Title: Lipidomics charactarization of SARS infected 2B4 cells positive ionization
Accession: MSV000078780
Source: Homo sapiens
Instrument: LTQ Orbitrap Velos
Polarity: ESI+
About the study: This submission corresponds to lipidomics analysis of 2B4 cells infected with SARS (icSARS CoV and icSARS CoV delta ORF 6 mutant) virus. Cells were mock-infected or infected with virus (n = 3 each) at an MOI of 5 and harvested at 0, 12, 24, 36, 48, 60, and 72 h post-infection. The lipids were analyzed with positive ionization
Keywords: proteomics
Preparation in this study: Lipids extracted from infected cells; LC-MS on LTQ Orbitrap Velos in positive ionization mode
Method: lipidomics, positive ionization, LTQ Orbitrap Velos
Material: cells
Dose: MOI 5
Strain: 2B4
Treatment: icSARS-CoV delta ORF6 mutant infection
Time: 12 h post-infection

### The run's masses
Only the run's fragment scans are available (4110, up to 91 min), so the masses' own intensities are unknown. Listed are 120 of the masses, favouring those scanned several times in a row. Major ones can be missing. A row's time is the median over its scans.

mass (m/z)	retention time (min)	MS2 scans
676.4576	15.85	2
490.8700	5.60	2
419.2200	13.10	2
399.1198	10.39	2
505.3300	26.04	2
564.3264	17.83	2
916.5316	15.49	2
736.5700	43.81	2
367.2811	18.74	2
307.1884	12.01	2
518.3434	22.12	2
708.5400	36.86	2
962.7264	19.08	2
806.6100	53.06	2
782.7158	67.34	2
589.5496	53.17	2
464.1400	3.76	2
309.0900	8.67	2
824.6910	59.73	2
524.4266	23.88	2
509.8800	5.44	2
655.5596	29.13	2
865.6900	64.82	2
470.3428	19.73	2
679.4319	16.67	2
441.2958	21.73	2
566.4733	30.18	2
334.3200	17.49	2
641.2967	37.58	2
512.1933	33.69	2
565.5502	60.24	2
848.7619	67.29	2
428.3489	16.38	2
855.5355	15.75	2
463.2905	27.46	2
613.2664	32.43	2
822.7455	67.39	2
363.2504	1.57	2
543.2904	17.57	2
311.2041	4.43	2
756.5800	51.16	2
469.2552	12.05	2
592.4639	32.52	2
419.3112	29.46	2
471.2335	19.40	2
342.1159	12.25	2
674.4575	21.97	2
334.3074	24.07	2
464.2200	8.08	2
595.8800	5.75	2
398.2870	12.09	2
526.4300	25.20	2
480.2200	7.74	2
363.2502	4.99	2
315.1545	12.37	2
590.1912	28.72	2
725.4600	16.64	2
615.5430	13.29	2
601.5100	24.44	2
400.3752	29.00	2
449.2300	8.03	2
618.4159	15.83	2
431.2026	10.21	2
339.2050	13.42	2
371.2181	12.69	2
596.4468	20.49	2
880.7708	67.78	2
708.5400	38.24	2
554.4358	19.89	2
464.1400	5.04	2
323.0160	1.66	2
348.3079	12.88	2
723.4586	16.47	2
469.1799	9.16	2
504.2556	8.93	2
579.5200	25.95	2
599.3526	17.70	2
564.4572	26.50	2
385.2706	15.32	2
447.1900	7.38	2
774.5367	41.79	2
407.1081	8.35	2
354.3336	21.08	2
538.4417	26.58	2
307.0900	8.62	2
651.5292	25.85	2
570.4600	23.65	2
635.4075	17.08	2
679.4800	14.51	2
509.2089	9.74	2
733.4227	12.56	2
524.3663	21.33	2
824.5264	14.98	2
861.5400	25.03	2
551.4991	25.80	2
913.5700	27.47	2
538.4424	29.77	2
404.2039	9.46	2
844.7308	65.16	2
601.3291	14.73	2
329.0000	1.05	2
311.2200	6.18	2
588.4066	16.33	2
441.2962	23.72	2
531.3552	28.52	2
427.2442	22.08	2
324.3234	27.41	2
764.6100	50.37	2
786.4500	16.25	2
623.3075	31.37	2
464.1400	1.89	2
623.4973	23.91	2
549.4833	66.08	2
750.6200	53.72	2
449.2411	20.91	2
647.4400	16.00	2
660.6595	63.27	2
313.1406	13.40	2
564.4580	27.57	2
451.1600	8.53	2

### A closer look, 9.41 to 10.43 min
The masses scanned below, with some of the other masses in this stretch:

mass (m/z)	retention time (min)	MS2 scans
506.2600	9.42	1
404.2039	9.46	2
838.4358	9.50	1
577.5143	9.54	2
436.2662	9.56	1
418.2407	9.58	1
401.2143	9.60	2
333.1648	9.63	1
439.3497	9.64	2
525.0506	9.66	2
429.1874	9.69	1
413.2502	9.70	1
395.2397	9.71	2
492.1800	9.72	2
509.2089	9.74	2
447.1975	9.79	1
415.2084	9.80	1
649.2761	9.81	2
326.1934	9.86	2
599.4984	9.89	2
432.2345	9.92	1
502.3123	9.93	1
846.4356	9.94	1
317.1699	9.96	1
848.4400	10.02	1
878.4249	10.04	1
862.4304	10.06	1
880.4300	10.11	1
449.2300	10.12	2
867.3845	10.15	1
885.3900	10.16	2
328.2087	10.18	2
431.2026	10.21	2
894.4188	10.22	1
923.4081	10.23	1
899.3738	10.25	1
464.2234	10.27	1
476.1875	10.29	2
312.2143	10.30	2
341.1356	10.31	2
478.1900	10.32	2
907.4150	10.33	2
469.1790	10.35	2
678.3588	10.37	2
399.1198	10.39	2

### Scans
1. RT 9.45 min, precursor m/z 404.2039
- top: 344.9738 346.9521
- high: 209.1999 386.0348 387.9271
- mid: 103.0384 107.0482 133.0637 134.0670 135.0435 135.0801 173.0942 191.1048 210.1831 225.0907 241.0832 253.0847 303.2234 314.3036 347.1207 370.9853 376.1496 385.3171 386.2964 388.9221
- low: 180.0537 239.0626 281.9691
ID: Tentative composition C22H30NO6+. This scan alone may not settle the call.

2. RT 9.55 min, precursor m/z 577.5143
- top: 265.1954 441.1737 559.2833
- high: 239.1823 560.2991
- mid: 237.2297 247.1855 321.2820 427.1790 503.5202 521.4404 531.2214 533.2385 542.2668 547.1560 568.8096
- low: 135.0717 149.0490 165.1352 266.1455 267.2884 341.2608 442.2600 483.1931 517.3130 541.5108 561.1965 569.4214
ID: The ion is C37H69O4+. This scan alone may not settle the call.

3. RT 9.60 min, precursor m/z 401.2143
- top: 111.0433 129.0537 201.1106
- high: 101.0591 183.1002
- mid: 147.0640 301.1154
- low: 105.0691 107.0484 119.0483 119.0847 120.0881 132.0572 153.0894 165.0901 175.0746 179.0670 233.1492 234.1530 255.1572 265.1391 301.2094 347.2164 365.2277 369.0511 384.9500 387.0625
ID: The ion is C20H33O8+. Confidence 1.00.
Peaks:
- m/z 101.0591 C5H9O2+
- m/z 111.0433 C6H7O2+
- m/z 119.0847 C9H11+
- m/z 129.0537 C6H9O3+
- m/z 147.0640 C6H11O4+
- m/z 183.1002 C10H15O3+
- m/z 201.1106 C10H17O4+
- m/z 255.1572 C14H23O4+

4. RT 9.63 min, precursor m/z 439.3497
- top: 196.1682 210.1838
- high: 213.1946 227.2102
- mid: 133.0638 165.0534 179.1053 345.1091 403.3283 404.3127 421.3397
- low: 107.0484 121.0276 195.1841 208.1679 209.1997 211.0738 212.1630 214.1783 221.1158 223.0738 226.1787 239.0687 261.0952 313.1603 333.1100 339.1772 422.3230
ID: Likely formula C25H46N2O4 ([M+H]+, ion C25H47N2O4+). Confidence 0.85.
Peaks:
- m/z 107.0484 C7H7O+
- m/z 133.0638 C9H9O+
- m/z 165.0534 C9H9O3+
- m/z 179.1053 C11H15O2+
- m/z 195.1841 C12H23N2+
- m/z 196.1682 C12H22NO+
- m/z 208.1679 C13H22NO+
- m/z 209.1997 C13H25N2+
- m/z 210.1838 C13H24NO+
- m/z 212.1630 C12H22NO2+
- m/z 213.1946 C12H25N2O+
- m/z 221.1158 C13H17O3+
- m/z 226.1787 C13H24NO2+
- m/z 227.2102 C13H27N2O+
- m/z 403.3283 C25H43N2O2+
- m/z 404.3127 C25H42NO3+
- m/z 421.3397 C25H45N2O3+
- m/z 422.3230 C25H44NO4+

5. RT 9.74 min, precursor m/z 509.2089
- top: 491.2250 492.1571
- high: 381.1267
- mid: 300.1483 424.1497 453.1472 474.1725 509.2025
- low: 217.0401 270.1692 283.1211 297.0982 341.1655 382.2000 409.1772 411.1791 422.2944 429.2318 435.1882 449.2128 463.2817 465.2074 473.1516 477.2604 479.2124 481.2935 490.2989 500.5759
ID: Mass differences fit H2O + NH3 to 474.1725, C4H8 to 453.1472. No confident formula. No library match.

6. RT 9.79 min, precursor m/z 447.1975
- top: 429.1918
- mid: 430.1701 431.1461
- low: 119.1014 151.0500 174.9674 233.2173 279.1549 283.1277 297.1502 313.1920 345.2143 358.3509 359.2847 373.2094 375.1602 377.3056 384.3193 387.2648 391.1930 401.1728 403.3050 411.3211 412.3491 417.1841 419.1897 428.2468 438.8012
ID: The ion is C24H31O8+. This scan alone may not settle the call.

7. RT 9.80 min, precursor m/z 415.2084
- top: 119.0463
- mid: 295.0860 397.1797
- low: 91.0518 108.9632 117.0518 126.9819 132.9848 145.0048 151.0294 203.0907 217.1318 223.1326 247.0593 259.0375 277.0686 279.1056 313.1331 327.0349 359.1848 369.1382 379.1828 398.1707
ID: Tentative composition C24H31O6+. This scan alone may not settle the call. Much of the strong signal is not assigned to this ion.

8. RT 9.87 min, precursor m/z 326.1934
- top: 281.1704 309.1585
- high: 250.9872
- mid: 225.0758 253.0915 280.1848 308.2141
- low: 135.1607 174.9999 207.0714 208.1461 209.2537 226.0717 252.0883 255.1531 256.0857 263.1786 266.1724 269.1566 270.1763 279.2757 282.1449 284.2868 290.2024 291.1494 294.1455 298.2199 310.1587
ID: The ion is C17H28NO5+. This scan alone may not settle the call. Much of the strong signal is not assigned to this ion.

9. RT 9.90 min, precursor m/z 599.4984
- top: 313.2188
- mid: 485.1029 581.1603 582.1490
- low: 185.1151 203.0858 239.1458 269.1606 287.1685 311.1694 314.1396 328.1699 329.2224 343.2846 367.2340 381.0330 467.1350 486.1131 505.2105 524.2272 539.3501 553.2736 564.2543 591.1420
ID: Tentative composition C39H67O4+. This scan alone may not settle the call.

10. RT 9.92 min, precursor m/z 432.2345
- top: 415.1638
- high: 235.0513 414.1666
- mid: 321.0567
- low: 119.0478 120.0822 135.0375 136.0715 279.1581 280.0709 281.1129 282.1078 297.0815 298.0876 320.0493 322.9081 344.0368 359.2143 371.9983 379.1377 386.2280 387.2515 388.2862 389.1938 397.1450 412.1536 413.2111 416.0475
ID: Tentative composition C24H34NO6+. This scan alone may not settle the call. Much of the strong signal is not assigned to this ion.

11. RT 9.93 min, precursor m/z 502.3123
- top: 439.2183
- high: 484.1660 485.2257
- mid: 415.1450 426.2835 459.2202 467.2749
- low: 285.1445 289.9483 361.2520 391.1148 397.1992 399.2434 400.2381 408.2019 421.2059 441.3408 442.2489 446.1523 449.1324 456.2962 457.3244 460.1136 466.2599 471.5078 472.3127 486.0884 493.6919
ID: The ion is C29H44NO6+. This scan alone may not settle the call. Much of the strong signal is not assigned to this ion.

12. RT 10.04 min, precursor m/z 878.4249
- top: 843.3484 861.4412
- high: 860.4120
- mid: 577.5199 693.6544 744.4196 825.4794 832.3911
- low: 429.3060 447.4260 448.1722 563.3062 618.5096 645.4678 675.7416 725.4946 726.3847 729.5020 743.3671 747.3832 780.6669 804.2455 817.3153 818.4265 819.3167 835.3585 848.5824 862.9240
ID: Tentative composition C48H64NO14+. Another ion of the same compound would help confirm this. Much of the strong signal is not assigned to this ion.

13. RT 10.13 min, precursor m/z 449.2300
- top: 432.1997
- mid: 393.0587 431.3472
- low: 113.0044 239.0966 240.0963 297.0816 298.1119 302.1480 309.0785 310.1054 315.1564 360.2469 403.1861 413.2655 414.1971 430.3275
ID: Tentative formulas, best first: C20H37N2O7S+, score 0.09. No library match.

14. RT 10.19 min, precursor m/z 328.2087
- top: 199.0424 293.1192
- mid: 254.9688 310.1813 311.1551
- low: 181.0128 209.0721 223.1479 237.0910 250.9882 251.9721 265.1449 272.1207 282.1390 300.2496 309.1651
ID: Tentative composition C17H30NO5+. This scan alone may not settle the call. Much of the strong signal is not assigned to this ion.

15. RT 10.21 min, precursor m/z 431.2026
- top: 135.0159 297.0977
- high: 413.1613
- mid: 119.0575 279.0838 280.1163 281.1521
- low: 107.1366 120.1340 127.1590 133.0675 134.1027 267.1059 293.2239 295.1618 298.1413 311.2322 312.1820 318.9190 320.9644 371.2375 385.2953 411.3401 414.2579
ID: Tentative composition C24H31O7+. This scan alone may not settle the call. Much of the strong signal is not assigned to this ion.

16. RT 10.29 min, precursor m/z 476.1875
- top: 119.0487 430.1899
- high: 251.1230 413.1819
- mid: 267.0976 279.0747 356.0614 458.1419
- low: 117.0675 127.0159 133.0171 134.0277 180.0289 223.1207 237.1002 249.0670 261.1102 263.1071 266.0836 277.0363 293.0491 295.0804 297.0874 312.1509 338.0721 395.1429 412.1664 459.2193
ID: Tentative composition C24H30NO9+. This scan alone may not settle the call.

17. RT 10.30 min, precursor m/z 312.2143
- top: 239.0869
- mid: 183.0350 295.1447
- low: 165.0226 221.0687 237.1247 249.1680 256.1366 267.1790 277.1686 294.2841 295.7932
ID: The ion is C17H30NO4+. This scan alone may not settle the call. Much of the strong signal is not assigned to this ion.

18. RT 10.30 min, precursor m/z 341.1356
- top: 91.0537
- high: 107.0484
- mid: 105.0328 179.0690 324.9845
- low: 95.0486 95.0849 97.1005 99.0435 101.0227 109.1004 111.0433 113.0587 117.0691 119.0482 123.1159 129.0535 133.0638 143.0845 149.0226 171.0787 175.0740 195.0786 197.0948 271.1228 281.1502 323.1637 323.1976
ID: Likely formula C20H20O5 ([M+H]+, ion C20H21O5+). Confidence 0.98.
Peaks:
- m/z 91.0537 C7H7+
- m/z 95.0486 C6H7O+
- m/z 95.0849 C7H11+
- m/z 99.0435 C5H7O2+
- m/z 105.0328 C7H5O+
- m/z 107.0484 C7H7O+
- m/z 143.0845 C11H11+
- m/z 175.0740 C11H11O2+
- m/z 179.0690 C10H11O3+
- m/z 197.0948 C14H13O+

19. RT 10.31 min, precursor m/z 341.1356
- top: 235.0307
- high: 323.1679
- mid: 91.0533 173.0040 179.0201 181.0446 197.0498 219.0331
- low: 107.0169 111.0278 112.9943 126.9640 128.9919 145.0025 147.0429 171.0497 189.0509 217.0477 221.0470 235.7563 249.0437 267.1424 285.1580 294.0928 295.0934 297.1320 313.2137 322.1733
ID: The ion is C20H21O5+. This scan alone may not settle the call. Much of the strong signal is not assigned to this ion.

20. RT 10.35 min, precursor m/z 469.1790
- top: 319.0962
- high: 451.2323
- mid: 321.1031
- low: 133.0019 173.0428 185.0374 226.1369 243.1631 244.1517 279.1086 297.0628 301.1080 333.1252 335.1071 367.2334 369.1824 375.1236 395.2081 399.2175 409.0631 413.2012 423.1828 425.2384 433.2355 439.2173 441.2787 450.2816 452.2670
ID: Tentative composition C24H30NaO8+. This scan alone may not settle the call.

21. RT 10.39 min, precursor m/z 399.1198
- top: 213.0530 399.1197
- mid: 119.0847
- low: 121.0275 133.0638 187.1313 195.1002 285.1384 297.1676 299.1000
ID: Tentative composition C25H19O5+. Confidence 0.66.
Ranked candidates for C25H18O5 [M+H]+:
- bis[4-(4-hydroxyphenoxy)phenyl]methanone, O=C(c1ccc(Oc2ccc(O)cc2)cc1)c1ccc(Oc2ccc(O)cc2)cc1: 24%
- bis[4-hydroxy-2-(4-hydroxyphenyl)phenyl]methanone, O=C(c1ccc(O)cc1-c1ccc(O)cc1)c1ccc(O)cc1-c1ccc(O)cc1: 9%
- bis[4-(3-hydroxyphenoxy)phenyl]methanone, O=C(c1ccc(Oc2cccc(O)c2)cc1)c1ccc(Oc2cccc(O)c2)cc1: 7%
- bis[4-(2-hydroxyphenoxy)phenyl]methanone, O=C(c1ccc(Oc2ccccc2O)cc1)c1ccc(Oc2ccccc2O)cc1: 5%
- bis[3-hydroxy-2-(4-hydroxyphenyl)phenyl]methanone, O=C(c1cccc(O)c1-c1ccc(O)cc1)c1cccc(O)c1-c1ccc(O)cc1: 4%
- none of these: 51%
Peaks:
- m/z 119.0847 C9H11+
- m/z 133.0638 C9H9O+
- m/z 213.0530 C13H9O3+
- m/z 399.1197 C25H19O5+ precursor

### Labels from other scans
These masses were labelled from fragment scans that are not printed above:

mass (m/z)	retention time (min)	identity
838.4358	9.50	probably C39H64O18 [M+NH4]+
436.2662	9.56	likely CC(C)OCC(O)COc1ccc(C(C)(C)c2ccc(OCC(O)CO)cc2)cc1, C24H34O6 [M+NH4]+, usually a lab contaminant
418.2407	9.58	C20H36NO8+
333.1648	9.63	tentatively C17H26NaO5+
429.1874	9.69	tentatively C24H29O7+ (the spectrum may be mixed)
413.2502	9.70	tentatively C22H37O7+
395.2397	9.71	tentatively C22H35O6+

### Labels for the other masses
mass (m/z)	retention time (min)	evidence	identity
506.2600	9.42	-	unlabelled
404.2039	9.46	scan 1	tentatively C22H30NO6+
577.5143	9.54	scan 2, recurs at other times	probably C37H69O4+ (perhaps background, or a peak's tail)
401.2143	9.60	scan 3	C20H33O8+
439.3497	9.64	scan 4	probably C25H46N2O4 [M+H]+
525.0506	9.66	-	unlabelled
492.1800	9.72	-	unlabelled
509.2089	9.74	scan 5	unlabelled
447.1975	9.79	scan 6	probably C24H31O8+
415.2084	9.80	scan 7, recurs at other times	tentatively C24H31O6+ (the spectrum may be mixed) (perhaps background, or a peak's tail)
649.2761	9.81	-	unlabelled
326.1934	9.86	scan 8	probably C17H28NO5+ (the spectrum may be mixed)
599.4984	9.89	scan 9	tentatively C39H67O4+
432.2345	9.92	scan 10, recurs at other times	tentatively C24H34NO6+ (the spectrum may be mixed) (perhaps background, or a peak's tail)
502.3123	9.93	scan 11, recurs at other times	probably C29H44NO6+ (the spectrum may be mixed) (perhaps background, or a peak's tail)
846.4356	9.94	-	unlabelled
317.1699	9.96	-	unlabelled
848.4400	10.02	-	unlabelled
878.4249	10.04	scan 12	tentatively C48H64NO14+ (the spectrum may be mixed)
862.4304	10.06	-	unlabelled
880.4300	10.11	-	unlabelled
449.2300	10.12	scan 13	unlabelled
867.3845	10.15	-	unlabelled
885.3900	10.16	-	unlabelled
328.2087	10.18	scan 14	tentatively C17H30NO5+ (the spectrum may be mixed)
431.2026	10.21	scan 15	tentatively C24H31O7+ (the spectrum may be mixed)
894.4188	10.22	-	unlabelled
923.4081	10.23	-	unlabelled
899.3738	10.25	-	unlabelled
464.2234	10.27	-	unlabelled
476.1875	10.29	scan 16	tentatively C24H30NO9+
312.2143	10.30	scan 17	probably C17H30NO4+ (the spectrum may be mixed)
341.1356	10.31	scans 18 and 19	probably C20H20O5 [M+H]+
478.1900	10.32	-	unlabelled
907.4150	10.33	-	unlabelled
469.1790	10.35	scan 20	tentatively C24H30NaO8+
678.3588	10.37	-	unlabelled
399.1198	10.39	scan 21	tentatively C25H19O5+